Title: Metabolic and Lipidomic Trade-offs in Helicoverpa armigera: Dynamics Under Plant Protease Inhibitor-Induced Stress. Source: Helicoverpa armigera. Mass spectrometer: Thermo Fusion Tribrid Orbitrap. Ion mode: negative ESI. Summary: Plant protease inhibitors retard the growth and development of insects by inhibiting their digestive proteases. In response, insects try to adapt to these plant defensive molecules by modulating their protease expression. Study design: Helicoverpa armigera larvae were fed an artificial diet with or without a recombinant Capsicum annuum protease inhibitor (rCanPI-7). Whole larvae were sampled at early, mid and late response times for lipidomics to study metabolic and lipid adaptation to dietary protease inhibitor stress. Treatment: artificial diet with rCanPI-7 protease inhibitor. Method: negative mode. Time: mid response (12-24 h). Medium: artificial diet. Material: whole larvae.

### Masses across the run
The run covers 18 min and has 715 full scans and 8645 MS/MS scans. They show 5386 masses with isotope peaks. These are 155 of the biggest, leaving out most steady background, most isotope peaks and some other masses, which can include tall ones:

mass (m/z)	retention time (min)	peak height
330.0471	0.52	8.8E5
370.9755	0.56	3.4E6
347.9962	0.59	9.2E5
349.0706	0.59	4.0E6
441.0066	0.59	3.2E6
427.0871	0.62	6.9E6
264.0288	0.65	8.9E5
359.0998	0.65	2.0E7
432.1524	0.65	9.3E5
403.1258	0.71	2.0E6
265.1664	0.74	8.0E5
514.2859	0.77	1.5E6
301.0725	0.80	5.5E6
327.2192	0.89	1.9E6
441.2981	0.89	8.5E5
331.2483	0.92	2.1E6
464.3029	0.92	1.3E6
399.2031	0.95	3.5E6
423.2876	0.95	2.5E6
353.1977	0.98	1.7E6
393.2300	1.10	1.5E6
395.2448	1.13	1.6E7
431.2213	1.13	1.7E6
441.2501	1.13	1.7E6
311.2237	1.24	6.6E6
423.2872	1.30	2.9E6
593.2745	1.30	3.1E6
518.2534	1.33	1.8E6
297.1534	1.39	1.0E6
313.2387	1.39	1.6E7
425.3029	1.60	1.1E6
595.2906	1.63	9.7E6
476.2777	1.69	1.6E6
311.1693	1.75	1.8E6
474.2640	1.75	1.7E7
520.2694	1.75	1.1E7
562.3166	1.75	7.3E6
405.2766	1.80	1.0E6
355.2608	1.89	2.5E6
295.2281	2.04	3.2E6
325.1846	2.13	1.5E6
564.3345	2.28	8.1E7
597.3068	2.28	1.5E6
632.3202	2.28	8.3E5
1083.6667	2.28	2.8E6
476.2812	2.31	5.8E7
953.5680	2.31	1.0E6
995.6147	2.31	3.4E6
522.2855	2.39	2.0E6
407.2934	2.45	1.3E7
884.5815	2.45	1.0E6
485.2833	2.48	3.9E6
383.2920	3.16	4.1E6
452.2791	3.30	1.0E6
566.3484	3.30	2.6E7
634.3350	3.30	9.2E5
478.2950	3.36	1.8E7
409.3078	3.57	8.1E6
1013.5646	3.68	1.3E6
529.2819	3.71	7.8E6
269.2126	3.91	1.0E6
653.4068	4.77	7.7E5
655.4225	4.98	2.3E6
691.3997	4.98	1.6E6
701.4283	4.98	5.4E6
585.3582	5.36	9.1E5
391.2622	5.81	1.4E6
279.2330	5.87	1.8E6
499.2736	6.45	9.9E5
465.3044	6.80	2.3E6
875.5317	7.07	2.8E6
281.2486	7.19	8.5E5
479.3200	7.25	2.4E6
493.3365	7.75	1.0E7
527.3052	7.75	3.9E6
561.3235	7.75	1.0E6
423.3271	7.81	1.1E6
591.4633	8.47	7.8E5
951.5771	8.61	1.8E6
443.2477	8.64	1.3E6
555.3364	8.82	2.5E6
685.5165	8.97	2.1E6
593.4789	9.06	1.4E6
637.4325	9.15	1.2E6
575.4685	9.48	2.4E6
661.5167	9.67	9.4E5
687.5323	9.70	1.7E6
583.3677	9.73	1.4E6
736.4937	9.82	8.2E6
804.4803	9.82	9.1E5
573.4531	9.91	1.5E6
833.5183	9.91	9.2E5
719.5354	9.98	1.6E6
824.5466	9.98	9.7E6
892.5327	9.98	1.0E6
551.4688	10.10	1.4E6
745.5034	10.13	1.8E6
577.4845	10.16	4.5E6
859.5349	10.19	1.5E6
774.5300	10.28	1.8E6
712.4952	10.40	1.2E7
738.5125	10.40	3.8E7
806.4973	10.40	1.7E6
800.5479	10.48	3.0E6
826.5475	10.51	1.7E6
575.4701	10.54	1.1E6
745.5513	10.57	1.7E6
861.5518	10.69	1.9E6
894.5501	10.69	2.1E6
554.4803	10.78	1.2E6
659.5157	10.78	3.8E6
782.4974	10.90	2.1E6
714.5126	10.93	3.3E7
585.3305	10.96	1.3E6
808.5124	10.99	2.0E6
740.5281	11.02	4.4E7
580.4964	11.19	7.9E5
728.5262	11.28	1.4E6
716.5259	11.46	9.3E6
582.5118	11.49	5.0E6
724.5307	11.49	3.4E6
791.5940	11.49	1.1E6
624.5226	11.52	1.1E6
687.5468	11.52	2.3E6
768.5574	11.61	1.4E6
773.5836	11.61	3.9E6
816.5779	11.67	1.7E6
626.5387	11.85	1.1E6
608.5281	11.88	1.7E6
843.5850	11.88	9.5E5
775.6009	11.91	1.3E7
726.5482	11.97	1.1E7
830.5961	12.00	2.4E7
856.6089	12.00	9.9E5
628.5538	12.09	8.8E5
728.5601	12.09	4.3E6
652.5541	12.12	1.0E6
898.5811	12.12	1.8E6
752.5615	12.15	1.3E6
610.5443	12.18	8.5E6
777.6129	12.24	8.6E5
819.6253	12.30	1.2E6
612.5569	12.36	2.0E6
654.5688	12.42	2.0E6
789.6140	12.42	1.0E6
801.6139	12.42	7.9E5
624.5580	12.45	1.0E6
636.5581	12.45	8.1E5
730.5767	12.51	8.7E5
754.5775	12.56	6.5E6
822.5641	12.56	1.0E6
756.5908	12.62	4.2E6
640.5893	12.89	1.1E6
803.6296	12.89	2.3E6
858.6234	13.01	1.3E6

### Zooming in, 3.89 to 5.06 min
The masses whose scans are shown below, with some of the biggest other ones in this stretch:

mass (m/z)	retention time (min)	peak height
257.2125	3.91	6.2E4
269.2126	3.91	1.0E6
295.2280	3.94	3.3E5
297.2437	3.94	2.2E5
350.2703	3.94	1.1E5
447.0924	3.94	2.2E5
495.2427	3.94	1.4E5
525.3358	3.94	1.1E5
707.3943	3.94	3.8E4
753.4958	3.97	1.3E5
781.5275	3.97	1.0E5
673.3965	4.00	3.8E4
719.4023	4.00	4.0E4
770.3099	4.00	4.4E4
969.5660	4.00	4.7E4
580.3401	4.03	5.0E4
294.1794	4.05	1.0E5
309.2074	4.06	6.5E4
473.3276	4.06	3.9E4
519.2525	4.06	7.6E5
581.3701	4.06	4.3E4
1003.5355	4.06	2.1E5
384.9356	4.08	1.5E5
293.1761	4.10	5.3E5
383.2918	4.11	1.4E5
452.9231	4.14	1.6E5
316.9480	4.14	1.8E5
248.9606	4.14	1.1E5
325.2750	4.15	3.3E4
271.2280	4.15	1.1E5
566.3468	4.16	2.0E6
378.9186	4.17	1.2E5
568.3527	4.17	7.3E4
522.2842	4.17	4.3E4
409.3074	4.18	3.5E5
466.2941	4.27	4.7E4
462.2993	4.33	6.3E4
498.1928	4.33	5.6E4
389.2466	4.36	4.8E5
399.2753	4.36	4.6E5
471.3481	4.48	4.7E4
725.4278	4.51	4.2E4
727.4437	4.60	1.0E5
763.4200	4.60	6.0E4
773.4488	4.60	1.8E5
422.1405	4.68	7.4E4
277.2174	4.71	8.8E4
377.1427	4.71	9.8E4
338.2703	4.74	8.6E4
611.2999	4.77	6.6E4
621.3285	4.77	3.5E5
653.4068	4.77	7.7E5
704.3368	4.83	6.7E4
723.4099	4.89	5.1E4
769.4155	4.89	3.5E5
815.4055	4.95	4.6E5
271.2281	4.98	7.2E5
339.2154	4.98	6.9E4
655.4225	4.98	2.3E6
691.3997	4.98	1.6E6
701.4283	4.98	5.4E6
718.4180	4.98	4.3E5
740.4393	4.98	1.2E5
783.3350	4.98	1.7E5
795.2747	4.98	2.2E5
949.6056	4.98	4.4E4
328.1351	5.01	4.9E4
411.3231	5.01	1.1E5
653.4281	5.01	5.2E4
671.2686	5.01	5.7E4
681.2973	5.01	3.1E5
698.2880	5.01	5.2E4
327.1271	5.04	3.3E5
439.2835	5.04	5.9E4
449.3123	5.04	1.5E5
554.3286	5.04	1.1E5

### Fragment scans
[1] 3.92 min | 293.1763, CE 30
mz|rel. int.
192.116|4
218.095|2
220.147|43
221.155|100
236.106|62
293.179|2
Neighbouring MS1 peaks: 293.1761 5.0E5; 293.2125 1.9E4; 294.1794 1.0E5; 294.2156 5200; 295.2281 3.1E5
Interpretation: Formula only (level 4): ion C17H25O4-; adduct uncertain.
Assigned peaks:
  m/z 220.147 C14H20O2-•
  m/z 221.155 C14H21O2- (C3H4O2 lost)
  m/z 236.106 C13H16O4-•
  m/z 293.179 C17H25O4- (precursor)

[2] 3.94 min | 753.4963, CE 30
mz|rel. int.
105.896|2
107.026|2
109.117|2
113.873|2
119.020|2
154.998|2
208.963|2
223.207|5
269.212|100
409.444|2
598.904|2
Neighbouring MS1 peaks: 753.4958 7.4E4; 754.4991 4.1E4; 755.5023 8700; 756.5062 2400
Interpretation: Formula candidates: C37H75N2O9P2-, score 0.11. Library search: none.

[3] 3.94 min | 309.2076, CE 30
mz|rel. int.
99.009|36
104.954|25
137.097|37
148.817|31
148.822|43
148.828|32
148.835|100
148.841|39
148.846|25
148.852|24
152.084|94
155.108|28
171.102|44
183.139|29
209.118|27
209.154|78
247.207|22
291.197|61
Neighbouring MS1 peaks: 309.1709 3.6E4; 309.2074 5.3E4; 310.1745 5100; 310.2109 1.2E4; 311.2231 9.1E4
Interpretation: Ion formula C18H29O4-; adduct and structure open.
Assigned peaks:
  m/z 99.009 C4H3O3-
  m/z 137.097 C9H13O-
  m/z 152.084 C9H12O2-•
  m/z 155.108 C9H15O2-
  m/z 171.102 C9H15O3-
  m/z 183.139 C11H19O2-
  m/z 209.118 C12H17O3-
  m/z 209.154 C13H21O2-
  m/z 247.207 C17H27O- (CH2O3 lost)
  m/z 291.197 C18H27O3- (H2O lost)

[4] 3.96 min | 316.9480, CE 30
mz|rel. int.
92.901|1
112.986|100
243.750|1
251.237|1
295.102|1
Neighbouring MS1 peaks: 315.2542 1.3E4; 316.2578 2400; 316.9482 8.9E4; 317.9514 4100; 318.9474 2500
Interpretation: Reads as inorganic or metal-containing ion.

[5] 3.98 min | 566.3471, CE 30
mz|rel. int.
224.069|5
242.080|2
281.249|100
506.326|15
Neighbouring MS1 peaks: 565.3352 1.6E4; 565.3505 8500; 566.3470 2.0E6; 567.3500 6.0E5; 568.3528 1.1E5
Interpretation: Ion C27H53NO9P-, likely [M+HCOO]- of C26H52NO7P; structure open.
Assigned peaks:
  m/z 224.069 C7H15NO5P-
  m/z 281.249 C18H33O2-
  m/z 506.326 C25H49NO7P- (C2H4O2 lost)

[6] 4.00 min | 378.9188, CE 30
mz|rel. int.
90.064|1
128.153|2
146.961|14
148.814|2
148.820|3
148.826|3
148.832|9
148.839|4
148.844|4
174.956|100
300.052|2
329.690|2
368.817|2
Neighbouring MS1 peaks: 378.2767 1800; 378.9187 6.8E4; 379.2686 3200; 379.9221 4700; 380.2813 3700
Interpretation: Reads as inorganic or metal-containing ion.

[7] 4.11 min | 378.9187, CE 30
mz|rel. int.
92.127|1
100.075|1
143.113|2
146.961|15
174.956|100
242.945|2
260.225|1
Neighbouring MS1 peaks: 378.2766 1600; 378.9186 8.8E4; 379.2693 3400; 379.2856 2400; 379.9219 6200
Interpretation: Reads as inorganic or metal-containing ion.

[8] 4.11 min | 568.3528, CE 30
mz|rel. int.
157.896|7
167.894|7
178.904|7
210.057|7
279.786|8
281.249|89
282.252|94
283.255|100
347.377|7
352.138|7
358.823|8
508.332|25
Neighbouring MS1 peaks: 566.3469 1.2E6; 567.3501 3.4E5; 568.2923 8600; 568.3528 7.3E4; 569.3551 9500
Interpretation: Probably LPC 18:1, C26H52NO7P, as [M+HCOO]-. What was isolated is the M+2 isotope of that ion.

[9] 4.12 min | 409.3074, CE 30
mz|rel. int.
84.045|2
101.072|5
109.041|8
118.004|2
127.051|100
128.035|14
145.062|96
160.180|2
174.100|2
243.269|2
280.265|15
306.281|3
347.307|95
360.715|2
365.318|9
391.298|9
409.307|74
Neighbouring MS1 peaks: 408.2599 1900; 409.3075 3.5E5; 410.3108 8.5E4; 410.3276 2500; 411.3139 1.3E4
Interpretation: A weak lead: FA 18:1 amide of glutamine, C23H42N2O4, [M-H]-.
Assigned peaks:
  m/z 101.072 C4H9N2O-
  m/z 109.041 C5H5N2O-
  m/z 127.051 C5H7N2O2-
  m/z 128.035 C5H6NO3-
  m/z 145.062 C5H9N2O3-
  m/z 280.265 C18H34NO-
  m/z 347.307 C22H39N2O- (CH2O3 lost)
  m/z 365.318 C22H41N2O2- (CO2 lost)
  m/z 391.298 C23H39N2O3- (H2O lost)
  m/z 409.307 C23H41N2O4- (precursor)

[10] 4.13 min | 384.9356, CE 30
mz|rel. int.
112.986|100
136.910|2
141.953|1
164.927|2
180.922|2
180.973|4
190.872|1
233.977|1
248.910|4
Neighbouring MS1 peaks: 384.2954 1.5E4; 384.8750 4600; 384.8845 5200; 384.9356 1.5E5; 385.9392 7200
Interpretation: Likely salt cluster ion: C6O6F9Na2-.

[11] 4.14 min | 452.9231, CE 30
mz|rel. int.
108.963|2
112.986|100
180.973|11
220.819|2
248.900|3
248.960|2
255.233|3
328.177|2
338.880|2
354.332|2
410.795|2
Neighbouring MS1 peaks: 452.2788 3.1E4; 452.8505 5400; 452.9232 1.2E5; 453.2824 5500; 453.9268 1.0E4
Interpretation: Reads as inorganic or metal-containing ion.

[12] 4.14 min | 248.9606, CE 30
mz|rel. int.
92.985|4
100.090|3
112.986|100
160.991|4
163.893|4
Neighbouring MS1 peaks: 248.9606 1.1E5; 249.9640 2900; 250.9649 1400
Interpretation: Reads as inorganic or metal-containing ion.

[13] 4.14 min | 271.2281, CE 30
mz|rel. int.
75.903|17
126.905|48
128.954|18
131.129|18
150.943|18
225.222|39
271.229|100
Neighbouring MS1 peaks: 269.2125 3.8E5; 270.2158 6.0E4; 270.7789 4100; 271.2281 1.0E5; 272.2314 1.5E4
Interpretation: Ion formula probably C16H31O3-.

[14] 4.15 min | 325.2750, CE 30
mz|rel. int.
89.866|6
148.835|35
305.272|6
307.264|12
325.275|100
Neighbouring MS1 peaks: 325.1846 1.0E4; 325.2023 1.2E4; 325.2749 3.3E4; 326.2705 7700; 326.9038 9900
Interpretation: Ion C20H37O3-, likely [M-H]- of C20H38O3; structure open.

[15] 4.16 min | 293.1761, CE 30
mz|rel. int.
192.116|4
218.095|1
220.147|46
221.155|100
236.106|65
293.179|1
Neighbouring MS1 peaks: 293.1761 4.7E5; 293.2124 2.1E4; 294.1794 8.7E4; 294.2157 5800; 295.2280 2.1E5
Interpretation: Ion formula C17H25O4-; adduct and structure open.
Assigned peaks:
  m/z 220.147 C14H20O2-•
  m/z 221.155 C14H21O2- (C3H4O2 lost)
  m/z 236.106 C13H16O4-•
  m/z 293.179 C17H25O4- (precursor)

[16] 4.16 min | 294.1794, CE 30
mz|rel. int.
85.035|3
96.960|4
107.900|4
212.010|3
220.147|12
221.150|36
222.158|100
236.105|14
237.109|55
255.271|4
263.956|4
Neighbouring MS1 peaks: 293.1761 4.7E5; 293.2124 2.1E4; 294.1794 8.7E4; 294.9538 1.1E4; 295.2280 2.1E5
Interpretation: Ion formula C17H25O4-; adduct and structure open. What was isolated is the M+1 isotope of that ion.

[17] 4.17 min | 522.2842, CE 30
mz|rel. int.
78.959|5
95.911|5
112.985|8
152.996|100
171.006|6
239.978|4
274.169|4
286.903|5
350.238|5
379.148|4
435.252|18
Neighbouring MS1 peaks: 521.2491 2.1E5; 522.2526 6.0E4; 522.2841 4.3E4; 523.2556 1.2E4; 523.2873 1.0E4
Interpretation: Ion formula C24H45NO9P-; adduct and structure open.
Assigned peaks:
  m/z 78.959 O3P-
  m/z 152.996 C3H6O5P-
  m/z 171.006 C3H8O6P-
  m/z 435.252 C21H40O7P- (C3H5NO2 lost)

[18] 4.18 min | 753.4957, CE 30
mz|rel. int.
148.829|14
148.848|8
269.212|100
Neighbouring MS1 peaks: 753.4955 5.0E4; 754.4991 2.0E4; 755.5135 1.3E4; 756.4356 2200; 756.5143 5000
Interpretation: Formula candidates: C38H74O12P-, score 0.14; C45H69O9-, score 0.12. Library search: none.

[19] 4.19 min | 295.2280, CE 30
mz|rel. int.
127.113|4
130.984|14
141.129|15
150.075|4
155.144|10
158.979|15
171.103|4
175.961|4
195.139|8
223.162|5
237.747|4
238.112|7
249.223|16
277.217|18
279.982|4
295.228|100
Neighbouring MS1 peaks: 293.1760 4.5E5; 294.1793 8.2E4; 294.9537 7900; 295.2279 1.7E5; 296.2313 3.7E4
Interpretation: Ion formula C18H31O3-; adduct and structure open.
Assigned peaks:
  m/z 127.113 C8H15O-
  m/z 141.129 C9H17O-
  m/z 155.144 C10H19O-
  m/z 171.103 C9H15O3-
  m/z 195.139 C12H19O2-
  m/z 249.223 C17H29O- (CH2O2 lost)
  m/z 277.217 C18H29O2- (H2O lost)
  m/z 295.228 C18H31O3- (precursor)

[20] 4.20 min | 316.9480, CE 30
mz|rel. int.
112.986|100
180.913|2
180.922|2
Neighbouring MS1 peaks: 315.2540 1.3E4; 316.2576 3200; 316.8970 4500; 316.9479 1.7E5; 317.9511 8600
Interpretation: Reads as inorganic or metal-containing ion. This scan alone may not settle the call.

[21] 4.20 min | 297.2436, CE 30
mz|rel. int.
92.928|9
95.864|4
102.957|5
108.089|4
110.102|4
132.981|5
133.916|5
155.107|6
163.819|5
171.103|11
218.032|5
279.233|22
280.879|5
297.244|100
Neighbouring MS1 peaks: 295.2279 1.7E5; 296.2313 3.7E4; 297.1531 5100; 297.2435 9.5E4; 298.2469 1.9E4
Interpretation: Ion formula C18H33O3-; adduct and structure open.

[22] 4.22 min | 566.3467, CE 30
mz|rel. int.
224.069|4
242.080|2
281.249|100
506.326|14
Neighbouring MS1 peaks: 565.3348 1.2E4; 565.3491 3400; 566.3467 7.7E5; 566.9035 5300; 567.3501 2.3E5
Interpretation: Ion C27H53NO9P-, likely [M+HCOO]- of C26H52NO7P; structure open.
Assigned peaks:
  m/z 224.069 C7H15NO5P-
  m/z 281.249 C18H33O2-
  m/z 506.326 C25H49NO7P- (C2H4O2 lost)

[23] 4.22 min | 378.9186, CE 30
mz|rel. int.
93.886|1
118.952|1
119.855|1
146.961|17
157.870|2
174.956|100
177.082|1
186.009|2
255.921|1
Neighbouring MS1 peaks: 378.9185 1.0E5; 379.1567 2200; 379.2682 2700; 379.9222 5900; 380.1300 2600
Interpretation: Reads as inorganic or metal-containing ion.

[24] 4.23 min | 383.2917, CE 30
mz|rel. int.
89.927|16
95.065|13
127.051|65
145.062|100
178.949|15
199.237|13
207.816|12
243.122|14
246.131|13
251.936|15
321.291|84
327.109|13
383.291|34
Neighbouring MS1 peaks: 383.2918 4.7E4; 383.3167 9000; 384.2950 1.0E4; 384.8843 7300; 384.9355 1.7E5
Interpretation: [M-H]- of C21H40N2O4; probably Gln-C16:0, CCCCCCCCCCCCCCCC(=O)NC(CCC(N)=O)C(=O)O or a near isomer. Likely class: Carboxylic acids and derivatives. This scan alone may not settle the call.
Candidates for C21H40N2O4 [M-H]-, with the chance of each:
  Gln-C16:0, CCCCCCCCCCCCCCCC(=O)NC(CCC(N)=O)C(=O)O 37%
  something else 63%
Assigned peaks:
  m/z 127.051 C5H7N2O2-
  m/z 145.062 C5H9N2O3-
  m/z 321.291 C20H37N2O- (CH2O3 lost)
  m/z 383.291 C21H39N2O4- (precursor)

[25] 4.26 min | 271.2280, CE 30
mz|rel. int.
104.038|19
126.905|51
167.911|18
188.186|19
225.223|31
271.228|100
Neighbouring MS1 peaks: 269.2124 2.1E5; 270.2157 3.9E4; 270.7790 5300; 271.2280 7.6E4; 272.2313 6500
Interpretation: Ion formula C16H31O3-; adduct and structure open.

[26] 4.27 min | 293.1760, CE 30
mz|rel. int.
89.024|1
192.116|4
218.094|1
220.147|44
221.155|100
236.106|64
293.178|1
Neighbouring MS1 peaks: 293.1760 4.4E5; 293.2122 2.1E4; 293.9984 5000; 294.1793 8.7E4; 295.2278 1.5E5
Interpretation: The ion is best explained as C17H25O4-.
Assigned peaks:
  m/z 220.147 C14H20O2-•
  m/z 221.155 C14H21O2- (C3H4O2 lost)
  m/z 236.106 C13H16O4-•
  m/z 293.178 C17H25O4- (precursor)

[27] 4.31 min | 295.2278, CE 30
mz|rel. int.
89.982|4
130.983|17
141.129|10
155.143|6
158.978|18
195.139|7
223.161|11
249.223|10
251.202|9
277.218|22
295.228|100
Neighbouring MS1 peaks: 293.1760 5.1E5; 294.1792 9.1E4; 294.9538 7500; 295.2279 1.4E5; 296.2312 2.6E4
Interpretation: Ion formula C18H31O3-; adduct and structure open. Likely class: Fatty Acyls.
Assigned peaks:
  m/z 141.129 C9H17O-
  m/z 155.143 C10H19O-
  m/z 195.139 C12H19O2-
  m/z 249.223 C17H29O- (CH2O2 lost)
  m/z 251.202 C16H27O2- (C2H4O lost)
  m/z 277.218 C18H29O2- (H2O lost)
  m/z 295.228 C18H31O3- (precursor)

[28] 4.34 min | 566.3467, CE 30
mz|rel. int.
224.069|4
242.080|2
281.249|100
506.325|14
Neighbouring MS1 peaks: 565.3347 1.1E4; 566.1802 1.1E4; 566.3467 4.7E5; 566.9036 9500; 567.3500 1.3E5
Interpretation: Ion C27H53NO9P-, likely [M+HCOO]- of C26H52NO7P; structure open.
Assigned peaks:
  m/z 224.069 C7H15NO5P-
  m/z 281.249 C18H33O2-
  m/z 506.325 C25H49NO7P- (C2H4O2 lost)

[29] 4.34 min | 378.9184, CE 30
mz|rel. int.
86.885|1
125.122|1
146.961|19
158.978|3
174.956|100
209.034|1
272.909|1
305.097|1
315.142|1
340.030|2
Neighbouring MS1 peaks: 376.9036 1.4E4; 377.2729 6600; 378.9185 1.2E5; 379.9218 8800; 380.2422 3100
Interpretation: Reads as inorganic or metal-containing ion. This scan alone may not settle the call.

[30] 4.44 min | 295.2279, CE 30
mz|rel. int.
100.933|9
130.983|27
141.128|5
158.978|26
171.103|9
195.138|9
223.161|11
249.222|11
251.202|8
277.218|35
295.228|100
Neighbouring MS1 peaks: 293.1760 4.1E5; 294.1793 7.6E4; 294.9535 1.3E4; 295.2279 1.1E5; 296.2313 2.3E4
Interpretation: Ion formula C18H31O3-; adduct and structure open. Likely class: Fatty Acyls.
Assigned peaks:
  m/z 141.128 C9H17O-
  m/z 171.103 C9H15O3-
  m/z 195.138 C12H19O2-
  m/z 249.222 C17H29O- (CH2O2 lost)
  m/z 251.202 C16H27O2- (C2H4O lost)
  m/z 277.218 C18H29O2- (H2O lost)
  m/z 295.228 C18H31O3- (precursor)

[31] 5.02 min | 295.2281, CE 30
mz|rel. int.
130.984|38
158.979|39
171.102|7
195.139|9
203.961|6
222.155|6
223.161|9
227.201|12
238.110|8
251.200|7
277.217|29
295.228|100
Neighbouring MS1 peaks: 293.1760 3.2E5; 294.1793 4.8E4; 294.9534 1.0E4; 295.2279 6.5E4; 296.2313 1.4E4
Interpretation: Ion formula C18H31O3-; adduct and structure open.

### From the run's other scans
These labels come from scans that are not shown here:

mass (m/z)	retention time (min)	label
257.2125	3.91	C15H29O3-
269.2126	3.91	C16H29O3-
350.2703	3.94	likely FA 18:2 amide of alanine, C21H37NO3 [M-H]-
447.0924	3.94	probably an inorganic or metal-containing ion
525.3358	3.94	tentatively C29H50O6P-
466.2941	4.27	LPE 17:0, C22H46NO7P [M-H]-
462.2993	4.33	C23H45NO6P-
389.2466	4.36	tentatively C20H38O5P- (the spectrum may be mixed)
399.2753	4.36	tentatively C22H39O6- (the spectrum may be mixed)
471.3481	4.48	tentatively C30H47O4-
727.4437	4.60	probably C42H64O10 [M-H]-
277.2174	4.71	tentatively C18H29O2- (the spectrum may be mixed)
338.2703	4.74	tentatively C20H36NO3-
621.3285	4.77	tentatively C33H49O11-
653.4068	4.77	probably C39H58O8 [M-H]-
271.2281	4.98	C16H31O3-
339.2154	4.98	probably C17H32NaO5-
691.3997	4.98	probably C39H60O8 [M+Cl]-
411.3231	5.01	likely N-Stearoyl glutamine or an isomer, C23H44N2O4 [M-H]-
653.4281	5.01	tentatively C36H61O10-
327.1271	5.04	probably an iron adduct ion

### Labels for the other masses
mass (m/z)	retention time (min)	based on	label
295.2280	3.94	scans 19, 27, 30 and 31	C18H31O3-
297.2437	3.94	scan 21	probably C18H33O3-
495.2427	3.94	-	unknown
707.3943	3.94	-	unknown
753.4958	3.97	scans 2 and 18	unknown
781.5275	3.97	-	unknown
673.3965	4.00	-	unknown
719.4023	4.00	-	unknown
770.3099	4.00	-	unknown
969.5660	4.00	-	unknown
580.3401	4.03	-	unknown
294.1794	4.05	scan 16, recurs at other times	perhaps an isotope peak of C17H25O4- (perhaps background, or a peak's tail)
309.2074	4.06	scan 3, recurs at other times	C18H29O4- (perhaps background, or a peak's tail)
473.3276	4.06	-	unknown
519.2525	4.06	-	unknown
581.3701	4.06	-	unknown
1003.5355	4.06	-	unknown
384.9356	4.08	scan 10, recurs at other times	probably a salt cluster ion (perhaps background, or a peak's tail)
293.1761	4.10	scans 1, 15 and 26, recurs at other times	C17H25O4- (perhaps background, or a peak's tail)
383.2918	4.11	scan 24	likely Gln-C16:0 or an isomer, C21H40N2O4 [M-H]-
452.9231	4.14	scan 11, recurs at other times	probably an inorganic or metal-containing ion (perhaps background, or a peak's tail)
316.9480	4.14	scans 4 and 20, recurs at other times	probably an inorganic or metal-containing ion (perhaps background, or a peak's tail)
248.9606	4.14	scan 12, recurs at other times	probably an inorganic or metal-containing ion (perhaps background, or a peak's tail)
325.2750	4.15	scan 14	probably C20H38O3 [M-H]-
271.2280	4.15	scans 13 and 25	tentatively C16H31O3-
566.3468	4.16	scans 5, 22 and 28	probably C26H52NO7P [M+HCOO]-
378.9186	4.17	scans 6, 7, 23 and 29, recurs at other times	probably an inorganic or metal-containing ion (perhaps background, or a peak's tail)
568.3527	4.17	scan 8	perhaps an isotope peak of C27H53NO9P-
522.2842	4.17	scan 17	C24H45NO9P-
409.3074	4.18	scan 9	tentatively FA 18:1 amide of glutamine, C23H42N2O4 [M-H]-
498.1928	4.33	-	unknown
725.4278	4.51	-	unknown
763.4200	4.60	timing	probably [M+Cl]- of the molecule that gives 727.4437 (C42H64O10)
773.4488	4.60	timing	probably [M+HCOO]- of the molecule that gives 727.4437 (C42H64O10)
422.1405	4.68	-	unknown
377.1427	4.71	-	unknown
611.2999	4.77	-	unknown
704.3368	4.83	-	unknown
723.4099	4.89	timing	probably [M-H+HCOONa]- of the molecule that gives 691.3997 (C39H60O8)
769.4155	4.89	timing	probably [M+CF3COO]- of the molecule that gives 691.3997 (C39H60O8)
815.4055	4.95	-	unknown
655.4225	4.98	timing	probably [M-H]- of the molecule that gives 691.3997 (C39H60O8)
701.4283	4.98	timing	probably [M+HCOO]- of the molecule that gives 691.3997 (C39H60O8)
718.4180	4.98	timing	probably [M+NO3]- of the molecule that gives 691.3997 (C39H60O8)
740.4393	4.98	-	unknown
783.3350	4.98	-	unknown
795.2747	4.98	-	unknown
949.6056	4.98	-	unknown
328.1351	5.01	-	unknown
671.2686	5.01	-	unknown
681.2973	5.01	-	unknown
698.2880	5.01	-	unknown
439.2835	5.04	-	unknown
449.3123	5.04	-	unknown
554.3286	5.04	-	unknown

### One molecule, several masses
- At 4.60 min, 3 masses probably come from one molecule, C42H64O10: 727.4437 [M-H]-, 773.4488 [M+HCOO]- and 763.4200 [M+Cl]-.
- At 4.98 min, 6 masses probably come from one molecule, C39H60O8: 691.3997 [M+Cl]-, 655.4225 [M-H]-, 701.4283 [M+HCOO]-, 718.4180 [M+NO3]-, 723.4099 [M-H+HCOONa]- and 769.4155 [M+CF3COO]-.